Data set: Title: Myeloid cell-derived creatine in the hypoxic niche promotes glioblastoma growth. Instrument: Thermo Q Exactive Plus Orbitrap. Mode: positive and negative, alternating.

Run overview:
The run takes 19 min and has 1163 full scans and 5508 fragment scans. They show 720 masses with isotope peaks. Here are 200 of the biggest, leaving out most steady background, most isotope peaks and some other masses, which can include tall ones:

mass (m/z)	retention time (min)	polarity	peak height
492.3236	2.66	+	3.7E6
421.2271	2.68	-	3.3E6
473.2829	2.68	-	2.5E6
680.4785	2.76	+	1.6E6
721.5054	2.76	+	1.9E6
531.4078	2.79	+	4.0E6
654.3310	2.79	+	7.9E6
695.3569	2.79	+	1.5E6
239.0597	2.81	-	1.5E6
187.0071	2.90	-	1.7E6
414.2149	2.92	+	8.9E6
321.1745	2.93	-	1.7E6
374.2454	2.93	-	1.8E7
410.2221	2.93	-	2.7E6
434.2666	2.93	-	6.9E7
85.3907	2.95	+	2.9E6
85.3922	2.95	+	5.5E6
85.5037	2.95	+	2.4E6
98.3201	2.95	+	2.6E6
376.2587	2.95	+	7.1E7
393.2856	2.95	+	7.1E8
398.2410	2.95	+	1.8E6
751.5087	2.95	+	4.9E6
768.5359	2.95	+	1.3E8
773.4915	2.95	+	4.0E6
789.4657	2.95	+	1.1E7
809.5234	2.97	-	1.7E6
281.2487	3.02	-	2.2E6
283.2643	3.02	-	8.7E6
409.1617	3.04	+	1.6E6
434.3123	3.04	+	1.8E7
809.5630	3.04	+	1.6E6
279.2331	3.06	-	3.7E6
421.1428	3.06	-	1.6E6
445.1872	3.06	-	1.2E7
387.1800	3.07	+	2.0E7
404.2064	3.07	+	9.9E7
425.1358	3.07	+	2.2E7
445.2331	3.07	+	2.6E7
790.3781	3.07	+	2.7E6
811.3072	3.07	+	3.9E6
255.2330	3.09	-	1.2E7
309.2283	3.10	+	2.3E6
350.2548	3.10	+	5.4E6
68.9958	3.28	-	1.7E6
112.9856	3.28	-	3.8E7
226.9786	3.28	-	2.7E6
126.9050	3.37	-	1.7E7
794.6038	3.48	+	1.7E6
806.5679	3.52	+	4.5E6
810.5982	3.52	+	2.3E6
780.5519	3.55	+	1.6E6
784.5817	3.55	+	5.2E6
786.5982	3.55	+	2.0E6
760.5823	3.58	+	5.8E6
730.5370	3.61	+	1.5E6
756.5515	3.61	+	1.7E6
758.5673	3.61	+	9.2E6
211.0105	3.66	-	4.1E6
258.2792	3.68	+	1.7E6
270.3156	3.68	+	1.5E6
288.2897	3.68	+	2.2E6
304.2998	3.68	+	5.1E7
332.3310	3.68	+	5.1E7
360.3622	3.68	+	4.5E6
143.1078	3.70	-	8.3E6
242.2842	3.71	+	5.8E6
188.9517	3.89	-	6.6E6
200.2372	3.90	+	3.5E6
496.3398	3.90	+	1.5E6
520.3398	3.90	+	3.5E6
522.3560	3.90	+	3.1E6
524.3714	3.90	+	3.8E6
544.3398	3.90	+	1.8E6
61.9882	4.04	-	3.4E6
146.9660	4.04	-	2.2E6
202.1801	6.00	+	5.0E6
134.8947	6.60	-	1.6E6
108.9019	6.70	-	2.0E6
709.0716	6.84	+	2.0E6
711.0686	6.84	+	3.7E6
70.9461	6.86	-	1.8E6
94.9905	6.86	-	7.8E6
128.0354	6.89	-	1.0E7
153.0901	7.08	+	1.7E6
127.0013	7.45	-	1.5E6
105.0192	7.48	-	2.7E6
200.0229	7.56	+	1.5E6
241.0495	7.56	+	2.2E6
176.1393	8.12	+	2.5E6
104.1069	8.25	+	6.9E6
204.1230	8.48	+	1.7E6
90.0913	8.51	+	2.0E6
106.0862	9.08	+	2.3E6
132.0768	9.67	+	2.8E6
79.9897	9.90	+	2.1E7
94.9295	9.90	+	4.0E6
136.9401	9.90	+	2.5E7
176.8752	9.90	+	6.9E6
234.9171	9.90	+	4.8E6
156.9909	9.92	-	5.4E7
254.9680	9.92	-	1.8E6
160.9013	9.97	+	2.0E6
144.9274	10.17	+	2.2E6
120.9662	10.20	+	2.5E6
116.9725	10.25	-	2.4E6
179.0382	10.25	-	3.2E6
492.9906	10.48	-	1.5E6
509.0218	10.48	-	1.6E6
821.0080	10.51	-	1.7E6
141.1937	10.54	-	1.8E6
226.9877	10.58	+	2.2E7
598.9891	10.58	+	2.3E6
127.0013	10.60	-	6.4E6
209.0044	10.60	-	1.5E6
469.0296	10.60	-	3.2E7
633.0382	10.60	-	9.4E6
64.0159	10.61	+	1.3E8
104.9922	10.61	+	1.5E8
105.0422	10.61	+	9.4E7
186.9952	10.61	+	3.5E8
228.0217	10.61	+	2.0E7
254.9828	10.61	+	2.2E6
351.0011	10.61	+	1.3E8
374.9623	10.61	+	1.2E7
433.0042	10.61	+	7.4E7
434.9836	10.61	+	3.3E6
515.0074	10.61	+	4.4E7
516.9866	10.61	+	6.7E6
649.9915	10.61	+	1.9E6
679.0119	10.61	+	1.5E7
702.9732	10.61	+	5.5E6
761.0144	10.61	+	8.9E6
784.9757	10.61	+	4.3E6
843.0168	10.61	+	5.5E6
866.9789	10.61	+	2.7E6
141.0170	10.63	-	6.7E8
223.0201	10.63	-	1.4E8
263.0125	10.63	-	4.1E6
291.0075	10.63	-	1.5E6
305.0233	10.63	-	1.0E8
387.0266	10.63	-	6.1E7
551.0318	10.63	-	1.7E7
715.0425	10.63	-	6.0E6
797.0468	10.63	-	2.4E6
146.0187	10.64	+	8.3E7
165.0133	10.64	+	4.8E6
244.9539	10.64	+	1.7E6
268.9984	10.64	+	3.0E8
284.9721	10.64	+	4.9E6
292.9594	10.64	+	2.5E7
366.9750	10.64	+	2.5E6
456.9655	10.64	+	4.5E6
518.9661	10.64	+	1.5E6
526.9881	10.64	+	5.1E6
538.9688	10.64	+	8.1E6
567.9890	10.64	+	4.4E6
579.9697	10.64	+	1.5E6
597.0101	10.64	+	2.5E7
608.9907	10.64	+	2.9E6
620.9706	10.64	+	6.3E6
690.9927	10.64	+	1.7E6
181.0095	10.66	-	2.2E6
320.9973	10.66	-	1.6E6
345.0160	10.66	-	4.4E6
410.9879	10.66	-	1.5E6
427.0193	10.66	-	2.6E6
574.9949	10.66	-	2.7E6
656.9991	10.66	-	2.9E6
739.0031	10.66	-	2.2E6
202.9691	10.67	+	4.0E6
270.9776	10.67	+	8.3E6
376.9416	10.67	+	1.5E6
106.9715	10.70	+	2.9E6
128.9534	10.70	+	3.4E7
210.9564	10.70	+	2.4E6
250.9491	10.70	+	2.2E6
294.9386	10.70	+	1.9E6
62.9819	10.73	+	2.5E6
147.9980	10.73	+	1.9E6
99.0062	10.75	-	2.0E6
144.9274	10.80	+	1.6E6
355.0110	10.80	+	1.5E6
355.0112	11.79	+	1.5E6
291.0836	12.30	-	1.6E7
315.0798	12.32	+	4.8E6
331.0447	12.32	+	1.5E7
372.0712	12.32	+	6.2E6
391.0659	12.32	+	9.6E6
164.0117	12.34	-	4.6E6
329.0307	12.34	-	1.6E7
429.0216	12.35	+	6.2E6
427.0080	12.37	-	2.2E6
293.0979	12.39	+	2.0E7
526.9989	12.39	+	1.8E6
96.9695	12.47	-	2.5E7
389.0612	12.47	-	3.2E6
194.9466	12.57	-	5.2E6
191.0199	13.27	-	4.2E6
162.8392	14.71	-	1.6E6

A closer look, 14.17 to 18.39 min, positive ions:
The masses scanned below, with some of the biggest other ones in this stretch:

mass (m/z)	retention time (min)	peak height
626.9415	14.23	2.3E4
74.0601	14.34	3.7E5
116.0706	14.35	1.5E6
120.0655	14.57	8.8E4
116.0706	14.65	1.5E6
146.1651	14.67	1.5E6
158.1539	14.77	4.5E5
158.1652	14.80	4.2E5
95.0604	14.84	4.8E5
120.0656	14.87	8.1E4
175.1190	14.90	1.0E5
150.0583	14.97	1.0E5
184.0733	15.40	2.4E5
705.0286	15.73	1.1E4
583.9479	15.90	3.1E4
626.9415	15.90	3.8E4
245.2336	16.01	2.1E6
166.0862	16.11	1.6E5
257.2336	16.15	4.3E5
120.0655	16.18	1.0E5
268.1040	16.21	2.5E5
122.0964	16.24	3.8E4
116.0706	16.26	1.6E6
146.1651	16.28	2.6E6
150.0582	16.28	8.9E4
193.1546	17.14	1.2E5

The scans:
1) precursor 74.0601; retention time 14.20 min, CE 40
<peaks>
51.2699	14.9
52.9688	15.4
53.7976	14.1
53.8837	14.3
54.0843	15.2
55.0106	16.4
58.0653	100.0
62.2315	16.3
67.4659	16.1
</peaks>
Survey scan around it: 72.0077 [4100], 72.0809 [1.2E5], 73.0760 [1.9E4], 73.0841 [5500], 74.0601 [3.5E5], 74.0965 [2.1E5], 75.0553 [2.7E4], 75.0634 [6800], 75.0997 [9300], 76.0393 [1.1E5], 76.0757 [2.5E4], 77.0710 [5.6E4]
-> The ion is C3H8NO+. Much of the strong signal is not assigned to this ion.

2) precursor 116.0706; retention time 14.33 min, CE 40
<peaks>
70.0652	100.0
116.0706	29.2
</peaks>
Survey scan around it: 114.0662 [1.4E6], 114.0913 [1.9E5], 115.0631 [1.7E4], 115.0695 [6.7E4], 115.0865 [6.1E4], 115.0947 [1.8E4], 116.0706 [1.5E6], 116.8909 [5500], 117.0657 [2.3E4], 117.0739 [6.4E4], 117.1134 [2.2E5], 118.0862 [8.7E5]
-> Best structure, with high confidence: Proline, O=C(O)C1CCCN1 (C5H9NO2, [M+H]+). Confidence 0.90. Likely class: Carboxylic acids and derivatives. A better scan would help confirm this.
Assigned peaks: 70.0652: C4H8N+ pyrrolinium (proline/pyrrolidine immonium) | 116.0706: C5H10NO2+ (precursor)
Chance of each structure for C5H9NO2 [M+H]+: Proline, O=C(O)C1CCCN1 (0.90) | something else (0.10)

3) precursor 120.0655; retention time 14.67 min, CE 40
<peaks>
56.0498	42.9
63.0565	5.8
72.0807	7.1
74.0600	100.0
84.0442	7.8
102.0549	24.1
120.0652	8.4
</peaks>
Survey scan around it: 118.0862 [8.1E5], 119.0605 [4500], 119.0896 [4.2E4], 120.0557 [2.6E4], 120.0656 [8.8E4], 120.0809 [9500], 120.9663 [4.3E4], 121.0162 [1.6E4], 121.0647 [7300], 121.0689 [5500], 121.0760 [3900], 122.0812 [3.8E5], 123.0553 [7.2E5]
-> Likely formula C4H9NO3 ([M+H]+, ion C4H10NO3+). Confidence 1.00. Likely class: Carboxylic acids and derivatives.
Assigned peaks: 56.0498: C3H6N+ | 74.0600: C3H8NO+ | 84.0442: C4H6NO+ | 102.0549: C4H8NO2+ | 120.0652: C4H10NO3+ (precursor)
Chance of each structure for C4H9NO3 [M+H]+: threonine, CC(O)C(N)C(=O)O (0.16) | something else (0.84)

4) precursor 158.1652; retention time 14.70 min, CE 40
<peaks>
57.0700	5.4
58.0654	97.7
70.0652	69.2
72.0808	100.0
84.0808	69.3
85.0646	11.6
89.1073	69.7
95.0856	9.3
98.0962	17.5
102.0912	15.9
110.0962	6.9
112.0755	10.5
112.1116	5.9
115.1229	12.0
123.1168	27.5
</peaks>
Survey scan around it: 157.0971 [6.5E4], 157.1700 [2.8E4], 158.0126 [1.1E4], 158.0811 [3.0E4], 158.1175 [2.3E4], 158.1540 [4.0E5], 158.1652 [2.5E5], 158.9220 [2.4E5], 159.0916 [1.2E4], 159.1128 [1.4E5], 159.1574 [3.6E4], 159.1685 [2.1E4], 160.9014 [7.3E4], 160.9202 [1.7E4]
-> Likely formula C8H19N3 ([M+H]+, ion C8H20N3+). Confidence 0.93. Likely class: Organonitrogen compounds.
Assigned peaks: 57.0700: C4H9+ | 58.0654: C3H8N+ | 70.0652: C4H8N+ | 72.0808: C4H10N+ | 84.0808: C5H10N+ | 89.1073: C4H13N2+ | 98.0962: C6H12N+ | 112.1116: C7H14N+ | 115.1229: C6H15N2+
Chance of each structure for C8H19N3 [M+H]+: NCC=CCNCCCCN (in silico) (0.15) | CNCCCNCC=CCN (in silico) (0.03) | something else (0.82)

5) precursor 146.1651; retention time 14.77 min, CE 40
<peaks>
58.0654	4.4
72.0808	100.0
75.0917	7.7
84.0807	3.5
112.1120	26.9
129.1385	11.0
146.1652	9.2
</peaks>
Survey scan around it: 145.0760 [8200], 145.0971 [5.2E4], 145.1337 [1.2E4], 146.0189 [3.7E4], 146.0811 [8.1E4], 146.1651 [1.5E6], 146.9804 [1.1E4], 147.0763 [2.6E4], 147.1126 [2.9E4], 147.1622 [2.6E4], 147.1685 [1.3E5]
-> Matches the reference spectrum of spermidine. Formula C7H19N3, ion [M+H]+, structure C(N)CCNCCCCN. Isomers are not excluded. Class: Organic nitrogen compounds > Organonitrogen compounds.
Assigned peaks: 58.0654: C3H8N+ | 72.0808: C4H10N+ (*CCCCN) | 75.0917: C3H11N2+ | 129.1385: C7H17N2+ | 146.1652: C7H20N3+ (precursor)

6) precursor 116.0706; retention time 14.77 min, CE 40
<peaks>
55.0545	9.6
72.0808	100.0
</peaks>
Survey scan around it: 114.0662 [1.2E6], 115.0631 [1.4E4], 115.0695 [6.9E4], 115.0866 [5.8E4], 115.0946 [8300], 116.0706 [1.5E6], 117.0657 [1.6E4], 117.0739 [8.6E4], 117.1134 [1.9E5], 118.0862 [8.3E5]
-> The ion is C5H10NO2+. May be an in-source fragment. Confidence 1.00.
Assigned peaks: 55.0545: C4H7+ | 72.0808: C4H10N+

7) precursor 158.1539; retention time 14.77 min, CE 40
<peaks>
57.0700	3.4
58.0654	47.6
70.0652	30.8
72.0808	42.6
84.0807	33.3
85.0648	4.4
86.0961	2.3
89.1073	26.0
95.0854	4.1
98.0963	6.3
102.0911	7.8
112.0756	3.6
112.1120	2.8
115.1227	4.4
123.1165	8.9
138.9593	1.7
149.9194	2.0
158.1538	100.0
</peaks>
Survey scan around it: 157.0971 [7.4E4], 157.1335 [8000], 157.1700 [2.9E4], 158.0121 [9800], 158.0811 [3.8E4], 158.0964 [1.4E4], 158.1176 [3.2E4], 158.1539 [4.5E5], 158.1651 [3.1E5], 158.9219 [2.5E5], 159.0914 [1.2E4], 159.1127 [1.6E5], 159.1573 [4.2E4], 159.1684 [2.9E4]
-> Likely formula C9H19NO ([M+H]+, ion C9H20NO+). Confidence 0.74.
Assigned peaks: 57.0700: C4H9+ | 58.0654: C3H8N+ | 70.0652: C4H8N+ | 72.0808: C4H10N+ | 84.0807: C5H10N+ | 85.0648: C5H9O+ | 86.0961: C5H12N+ | 95.0854: C7H11+ | 98.0963: C6H12N+ | 102.0911: C5H12NO+ | 112.1120: C7H14N+ | 123.1165: C9H15+ | 158.1538: C9H20NO+ (precursor)
Chance of each structure for C9H19NO [M+H]+: 2,2,6,6-Tetramethyl-4-piperidinol, CC1(C)CC(O)CC(C)(C)N1 (0.44) | something else (0.56)

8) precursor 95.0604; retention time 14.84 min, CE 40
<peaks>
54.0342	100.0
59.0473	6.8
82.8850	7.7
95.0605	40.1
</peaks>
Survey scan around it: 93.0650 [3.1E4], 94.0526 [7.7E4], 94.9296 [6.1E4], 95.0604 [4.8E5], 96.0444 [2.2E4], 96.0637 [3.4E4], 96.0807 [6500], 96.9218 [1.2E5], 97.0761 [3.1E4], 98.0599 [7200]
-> The ion is C5H7N2+. Confidence 0.99.
Assigned peaks: 54.0342: C3H4N+ | 95.0605: C5H7N2+ (precursor)

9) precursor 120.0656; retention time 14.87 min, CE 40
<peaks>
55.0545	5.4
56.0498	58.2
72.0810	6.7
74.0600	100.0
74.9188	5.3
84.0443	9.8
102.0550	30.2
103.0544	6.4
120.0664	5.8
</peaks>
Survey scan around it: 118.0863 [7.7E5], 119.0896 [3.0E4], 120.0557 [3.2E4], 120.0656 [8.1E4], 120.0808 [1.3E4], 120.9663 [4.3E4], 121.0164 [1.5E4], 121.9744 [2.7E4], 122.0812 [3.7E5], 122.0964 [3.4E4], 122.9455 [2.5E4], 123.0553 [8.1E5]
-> Likely formula C4H9NO3 ([M+H]+, ion C4H10NO3+). Confidence 1.00. Likely class: Carboxylic acids and derivatives.
Assigned peaks: 56.0498: C3H6N+ | 74.0600: C3H8NO+ | 84.0443: C4H6NO+ | 102.0550: C4H8NO2+ | 120.0664: C4H10NO3+ (precursor)
Chance of each structure for C4H9NO3 [M+H]+: threonine, CC(O)C(N)C(=O)O (0.16) | something else (0.84)

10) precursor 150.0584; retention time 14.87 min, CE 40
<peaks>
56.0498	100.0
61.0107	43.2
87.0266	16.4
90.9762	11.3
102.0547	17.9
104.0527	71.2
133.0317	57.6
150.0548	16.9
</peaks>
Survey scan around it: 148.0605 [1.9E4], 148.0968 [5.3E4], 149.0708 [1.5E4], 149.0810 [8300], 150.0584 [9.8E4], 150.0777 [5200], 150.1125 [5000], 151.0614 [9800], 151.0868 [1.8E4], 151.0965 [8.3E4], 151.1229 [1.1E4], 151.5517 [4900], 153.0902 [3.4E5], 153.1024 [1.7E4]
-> C5H11NO2S, seen as [M+H]+. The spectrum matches Methionine, CSCCC(N)C(=O)O (MSI level 2). (Organic acids and derivatives / Carboxylic acids and derivatives).
Assigned peaks: 56.0498: C3H6N+ | 61.0107: C2H5S+ | 87.0266: C4H7S+ | 102.0547: C4H8NO2+ | 104.0527: C4H10NS+ | 133.0317: C5H9O2S+

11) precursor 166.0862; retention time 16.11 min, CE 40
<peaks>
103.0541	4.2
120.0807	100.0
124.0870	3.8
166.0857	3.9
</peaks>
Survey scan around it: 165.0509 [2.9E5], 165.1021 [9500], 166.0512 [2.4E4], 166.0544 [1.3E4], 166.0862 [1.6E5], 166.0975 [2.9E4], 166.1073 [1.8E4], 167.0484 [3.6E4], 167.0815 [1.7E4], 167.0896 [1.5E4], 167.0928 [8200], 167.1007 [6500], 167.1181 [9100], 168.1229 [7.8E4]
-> Best structure, with high confidence: Phenylalanine, NC(Cc1ccccc1)C(=O)O (C9H11NO2, [M+H]+). Confidence 0.93. Likely class: Carboxylic acids and derivatives.
Assigned peaks: 103.0541: C8H7+ | 120.0807: C8H10N+ phenylalanine immonium | 166.0857: C9H12NO2+ (precursor)
Chance of each structure for C9H11NO2 [M+H]+: Phenylalanine, NC(Cc1ccccc1)C(=O)O (0.93) | something else (0.07)

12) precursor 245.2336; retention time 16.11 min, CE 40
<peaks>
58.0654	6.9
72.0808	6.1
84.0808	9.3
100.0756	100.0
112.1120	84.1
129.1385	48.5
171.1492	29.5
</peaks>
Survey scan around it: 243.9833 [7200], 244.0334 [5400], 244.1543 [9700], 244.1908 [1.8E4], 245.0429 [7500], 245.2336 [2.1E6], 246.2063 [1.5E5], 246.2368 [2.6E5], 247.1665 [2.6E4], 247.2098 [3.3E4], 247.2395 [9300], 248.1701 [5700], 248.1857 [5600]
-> [M+H]+ of N1-acetylspermine (C12H28N4O); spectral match. C(CCNCCCCNCCCN)NC(C)=O. (Carboxylic acids and derivatives).
Assigned peaks: 58.0654: C3H8N+ | 72.0808: C4H10N+ | 84.0808: C5H10N+ | 100.0756: C5H10NO+ (*CCCNC(C)=O) | 112.1120: C7H14N+ | 129.1385: C7H17N2+ (*CCCCNCCCN) | 171.1492: C9H19N2O+ (*CCCCNCCCNC(C)=O)

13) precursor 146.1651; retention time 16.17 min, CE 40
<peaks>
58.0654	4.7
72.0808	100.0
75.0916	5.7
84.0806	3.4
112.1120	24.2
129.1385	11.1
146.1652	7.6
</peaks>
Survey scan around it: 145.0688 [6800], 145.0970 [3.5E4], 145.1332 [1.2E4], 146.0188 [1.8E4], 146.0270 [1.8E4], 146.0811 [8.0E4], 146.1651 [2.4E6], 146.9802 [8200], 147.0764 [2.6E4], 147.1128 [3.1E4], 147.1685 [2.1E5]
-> Level 2: spermidine | C7H19N3 | [M+H]+ | NCCCCNCCCN. (Organonitrogen compounds).
Assigned peaks: 58.0654: C3H8N+ | 72.0808: C4H10N+ (*CCCCN) | 75.0916: C3H11N2+ | 129.1385: C7H17N2+ | 146.1652: C7H20N3+ (precursor)

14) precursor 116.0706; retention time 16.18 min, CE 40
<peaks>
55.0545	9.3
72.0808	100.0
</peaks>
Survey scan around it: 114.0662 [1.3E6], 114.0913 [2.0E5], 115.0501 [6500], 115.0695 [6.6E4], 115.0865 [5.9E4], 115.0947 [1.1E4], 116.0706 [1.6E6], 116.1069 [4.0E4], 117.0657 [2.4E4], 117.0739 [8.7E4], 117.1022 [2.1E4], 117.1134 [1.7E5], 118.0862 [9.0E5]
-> The ion is C5H10NO2+. Confidence 1.00.
Assigned peaks: 55.0545: C4H7+ | 72.0808: C4H10N+

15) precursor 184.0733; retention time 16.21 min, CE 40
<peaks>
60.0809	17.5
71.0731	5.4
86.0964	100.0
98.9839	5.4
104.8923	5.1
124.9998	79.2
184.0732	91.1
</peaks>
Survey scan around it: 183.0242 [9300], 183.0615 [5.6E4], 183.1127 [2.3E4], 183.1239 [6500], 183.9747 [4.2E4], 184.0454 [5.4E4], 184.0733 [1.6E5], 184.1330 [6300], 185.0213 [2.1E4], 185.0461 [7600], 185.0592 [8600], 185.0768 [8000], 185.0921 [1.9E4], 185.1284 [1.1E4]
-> The ion is C5H15NO4P+. Confidence 1.00.
Assigned peaks: 60.0809: C3H10N+ | 86.0964: C5H12N+ | 98.9839: H4O4P+ | 124.9998: C2H6O4P+ | 184.0732: C5H15NO4P+ (precursor)

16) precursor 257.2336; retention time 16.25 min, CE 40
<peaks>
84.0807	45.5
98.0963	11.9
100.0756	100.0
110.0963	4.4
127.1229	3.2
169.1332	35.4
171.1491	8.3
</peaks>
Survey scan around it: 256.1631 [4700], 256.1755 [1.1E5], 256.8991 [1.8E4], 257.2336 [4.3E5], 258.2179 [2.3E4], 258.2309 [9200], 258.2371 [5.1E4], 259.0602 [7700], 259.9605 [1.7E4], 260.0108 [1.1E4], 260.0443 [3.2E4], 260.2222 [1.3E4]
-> Likely formula C13H28N4O ([M+H]+, ion C13H29N4O+). Confidence 0.74.
Assigned peaks: 84.0807: C5H10N+ | 98.0963: C6H12N+ | 100.0756: C5H10NO+ | 110.0963: C7H12N+ | 169.1332: C9H17N2O+ | 171.1491: C9H19N2O+

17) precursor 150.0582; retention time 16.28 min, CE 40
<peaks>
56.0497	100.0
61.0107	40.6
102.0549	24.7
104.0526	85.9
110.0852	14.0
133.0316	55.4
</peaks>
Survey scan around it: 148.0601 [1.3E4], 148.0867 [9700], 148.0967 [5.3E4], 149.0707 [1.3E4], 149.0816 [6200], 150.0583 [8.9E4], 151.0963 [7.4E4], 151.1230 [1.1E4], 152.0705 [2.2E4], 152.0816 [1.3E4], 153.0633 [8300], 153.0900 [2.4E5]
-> [M+H]+, C5H11NO2S, CSCCC(N)C(=O)O, Methionine [level 2]. Belongs to Organic acids and derivatives > Carboxylic acids and derivatives.
Assigned peaks: 56.0497: C3H6N+ | 61.0107: C2H5S+ | 102.0549: C4H8NO2+ | 104.0526: C4H10NS+ | 133.0316: C5H9O2S+

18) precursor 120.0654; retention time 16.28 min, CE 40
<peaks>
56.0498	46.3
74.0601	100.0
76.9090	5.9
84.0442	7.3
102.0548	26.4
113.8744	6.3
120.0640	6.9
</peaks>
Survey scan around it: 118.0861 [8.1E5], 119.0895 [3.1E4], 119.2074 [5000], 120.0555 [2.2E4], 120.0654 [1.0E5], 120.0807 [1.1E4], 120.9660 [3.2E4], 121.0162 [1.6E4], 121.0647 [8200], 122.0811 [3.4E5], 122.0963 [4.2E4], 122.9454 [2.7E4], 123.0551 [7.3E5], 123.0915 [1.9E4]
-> Likely formula C4H9NO3 ([M+H]+, ion C4H10NO3+). Confidence 1.00. Likely class: Carboxylic acids and derivatives.
Assigned peaks: 56.0498: C3H6N+ | 74.0601: C3H8NO+ | 84.0442: C4H6NO+ | 102.0548: C4H8NO2+ | 120.0640: C4H10NO3+ (precursor)
Chance of each structure for C4H9NO3 [M+H]+: threonine, CC(O)C(N)C(=O)O (0.16) | something else (0.84)

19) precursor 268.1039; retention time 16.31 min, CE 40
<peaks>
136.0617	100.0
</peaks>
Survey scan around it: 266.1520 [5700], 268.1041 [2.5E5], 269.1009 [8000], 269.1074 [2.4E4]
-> The ion is C10H14N5O4+. Confidence 0.95.
Assigned peaks: 136.0617: C5H6N5+
Chance of each structure for C10H13N5O4 [M+H]+: 2-(hydroxymethyl)-5-(2-imino-1H-purin-9-yl)oxolane-3,4-diol, N=c1nc2c(c[nH]1)ncn2C1OC(CO)C(O)C1O (0.26) | Adenosine, Nc1ncnc2c1ncn2C1OC(CO)C(O)C1O (0.07) | Nc1nncc2c1ncn2C1OC(CO)C(O)C1O (0.05) | something else (0.62)

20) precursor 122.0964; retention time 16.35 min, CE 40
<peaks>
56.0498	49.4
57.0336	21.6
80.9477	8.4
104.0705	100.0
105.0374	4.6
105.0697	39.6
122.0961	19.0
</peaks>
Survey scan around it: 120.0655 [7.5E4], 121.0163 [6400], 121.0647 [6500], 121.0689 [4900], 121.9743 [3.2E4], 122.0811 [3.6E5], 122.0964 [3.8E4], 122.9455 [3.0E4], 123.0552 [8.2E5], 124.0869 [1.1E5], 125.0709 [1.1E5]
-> The ion is C8H12N+. The spectrum may be mixed.

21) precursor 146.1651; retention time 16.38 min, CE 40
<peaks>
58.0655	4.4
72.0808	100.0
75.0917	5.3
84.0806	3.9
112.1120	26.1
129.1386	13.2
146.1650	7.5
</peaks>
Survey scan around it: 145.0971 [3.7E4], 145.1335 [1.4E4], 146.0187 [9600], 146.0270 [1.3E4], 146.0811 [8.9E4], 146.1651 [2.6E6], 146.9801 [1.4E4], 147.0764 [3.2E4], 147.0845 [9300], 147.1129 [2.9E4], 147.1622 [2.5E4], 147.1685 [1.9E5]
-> C7H19N3, seen as [M+H]+. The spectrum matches spermidine, NCCCCNCCCN (MSI level 2). Belongs to Organic nitrogen compounds / Organonitrogen compounds.
Assigned peaks: 58.0655: C3H8N+ | 72.0808: C4H10N+ (*CCCCN) | 75.0917: C3H11N2+ | 129.1386: C7H17N2+ | 146.1650: C7H20N3+ (precursor)

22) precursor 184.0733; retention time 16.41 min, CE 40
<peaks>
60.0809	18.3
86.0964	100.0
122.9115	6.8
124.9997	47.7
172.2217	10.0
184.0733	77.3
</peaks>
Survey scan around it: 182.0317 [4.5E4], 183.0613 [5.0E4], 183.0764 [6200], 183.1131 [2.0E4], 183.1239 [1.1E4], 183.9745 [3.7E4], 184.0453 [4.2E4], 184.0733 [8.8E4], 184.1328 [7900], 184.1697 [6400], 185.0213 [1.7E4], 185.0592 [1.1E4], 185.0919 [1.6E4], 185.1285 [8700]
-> The ion is C5H15NO4P+. Confidence 1.00.
Assigned peaks: 60.0809: C3H10N+ | 86.0964: C5H12N+ | 124.9997: C2H6O4P+ | 184.0733: C5H15NO4P+ (precursor)

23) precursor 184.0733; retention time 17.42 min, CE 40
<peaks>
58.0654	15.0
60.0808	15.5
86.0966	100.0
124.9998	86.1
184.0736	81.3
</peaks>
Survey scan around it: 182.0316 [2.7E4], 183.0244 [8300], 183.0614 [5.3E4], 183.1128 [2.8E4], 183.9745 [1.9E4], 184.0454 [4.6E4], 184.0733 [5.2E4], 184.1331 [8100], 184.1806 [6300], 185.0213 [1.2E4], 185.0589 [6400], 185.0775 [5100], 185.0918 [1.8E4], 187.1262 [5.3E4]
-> Best structure, with high confidence: Phosphocholine, C[N+](C)(C)CCOP(=O)([O-])O (C5H15NO4P, [M]+). Confidence 0.95.
Assigned peaks: 58.0654: C3H8N+ dimethyliminium | 60.0808: C3H10N+ protonated trimethylamine | 86.0966: C5H12N+ | 124.9998: C2H6O4P+ | 184.0736: C5H15NO4P+ (precursor)
Chance of each structure for C5H14NO4P [M]+: Phosphocholine, C[N+](C)(C)CCOP(=O)([O-])O (0.95) | something else (0.05)

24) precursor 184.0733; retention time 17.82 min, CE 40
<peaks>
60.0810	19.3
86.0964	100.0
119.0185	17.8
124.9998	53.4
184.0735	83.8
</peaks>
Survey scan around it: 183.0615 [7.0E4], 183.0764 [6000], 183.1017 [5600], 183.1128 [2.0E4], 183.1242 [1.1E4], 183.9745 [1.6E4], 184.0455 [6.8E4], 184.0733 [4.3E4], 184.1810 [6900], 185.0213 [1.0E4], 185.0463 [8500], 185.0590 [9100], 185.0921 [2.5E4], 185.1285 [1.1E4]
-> The ion is C5H15NO4P+. Confidence 0.99.
Assigned peaks: 60.0810: C3H10N+ | 86.0964: C5H12N+ | 124.9998: C2H6O4P+ | 184.0735: C5H15NO4P+ (precursor)

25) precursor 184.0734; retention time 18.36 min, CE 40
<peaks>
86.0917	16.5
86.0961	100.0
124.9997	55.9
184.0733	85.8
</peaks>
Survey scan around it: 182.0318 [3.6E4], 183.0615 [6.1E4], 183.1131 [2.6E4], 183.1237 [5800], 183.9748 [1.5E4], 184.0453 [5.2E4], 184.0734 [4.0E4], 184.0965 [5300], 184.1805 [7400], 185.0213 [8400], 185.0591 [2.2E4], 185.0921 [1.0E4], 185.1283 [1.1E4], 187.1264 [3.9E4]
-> Best structure, with high confidence: Phosphocholine, C[N+](C)(C)CCOP(=O)([O-])O (C5H15NO4P, [M]+). A better scan would help confirm this. Confidence 0.90. The spectrum may be mixed.
Assigned peaks: 86.0961: C5H12N+ | 124.9997: C2H6O4P+ | 184.0733: C5H15NO4P+ (precursor)
Chance of each structure for C5H14NO4P [M]+: Phosphocholine, C[N+](C)(C)CCOP(=O)([O-])O (0.90) | something else (0.10)

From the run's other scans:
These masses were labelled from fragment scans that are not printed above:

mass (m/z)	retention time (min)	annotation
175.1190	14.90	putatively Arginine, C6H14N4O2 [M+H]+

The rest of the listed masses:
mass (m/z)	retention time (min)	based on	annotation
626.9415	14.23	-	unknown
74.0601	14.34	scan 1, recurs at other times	probably C3H8NO+ (the spectrum may be mixed) (perhaps background, or a peak's tail)
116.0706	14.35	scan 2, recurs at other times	likely Proline, C5H9NO2 [M+H]+ (perhaps background, or a peak's tail)
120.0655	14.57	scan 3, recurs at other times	probably C4H9NO3 [M+H]+ (perhaps background, or a peak's tail)
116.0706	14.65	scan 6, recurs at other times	C5H10NO2+ (perhaps background, or a peak's tail)
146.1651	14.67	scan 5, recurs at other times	putatively spermidine, C7H19N3 [M+H]+ (perhaps background, or a peak's tail)
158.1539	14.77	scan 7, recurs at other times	probably C9H19NO [M+H]+ (perhaps background, or a peak's tail)
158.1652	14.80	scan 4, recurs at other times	probably C8H19N3 [M+H]+ (perhaps background, or a peak's tail)
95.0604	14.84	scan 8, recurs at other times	C5H7N2+ (perhaps background, or a peak's tail)
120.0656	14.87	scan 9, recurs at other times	probably C4H9NO3 [M+H]+ (perhaps background, or a peak's tail)
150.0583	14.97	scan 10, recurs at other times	putatively Methionine, C5H11NO2S [M+H]+ (perhaps background, or a peak's tail)
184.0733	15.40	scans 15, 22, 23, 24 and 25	Phosphocholine, C5H15NO4P [M]+
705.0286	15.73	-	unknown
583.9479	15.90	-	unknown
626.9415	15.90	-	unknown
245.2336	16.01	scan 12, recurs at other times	putatively N1-acetylspermine, C12H28N4O [M+H]+ (perhaps background, or a peak's tail)
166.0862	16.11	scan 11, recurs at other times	Phenylalanine, C9H11NO2 [M+H]+ (perhaps background, or a peak's tail)
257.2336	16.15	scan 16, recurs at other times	probably C13H28N4O [M+H]+ (perhaps background, or a peak's tail)
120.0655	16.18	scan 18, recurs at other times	probably C4H9NO3 [M+H]+ (perhaps background, or a peak's tail)
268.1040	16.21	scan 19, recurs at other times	C10H14N5O4+ (perhaps background, or a peak's tail)
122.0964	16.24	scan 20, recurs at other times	probably C8H12N+ (the spectrum may be mixed) (perhaps background, or a peak's tail)
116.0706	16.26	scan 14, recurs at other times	C5H10NO2+ (perhaps background, or a peak's tail)
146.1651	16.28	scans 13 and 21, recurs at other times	putatively spermidine, C7H19N3 [M+H]+ (perhaps background, or a peak's tail)
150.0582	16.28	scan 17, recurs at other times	putatively Methionine, C5H11NO2S [M+H]+ (perhaps background, or a peak's tail)
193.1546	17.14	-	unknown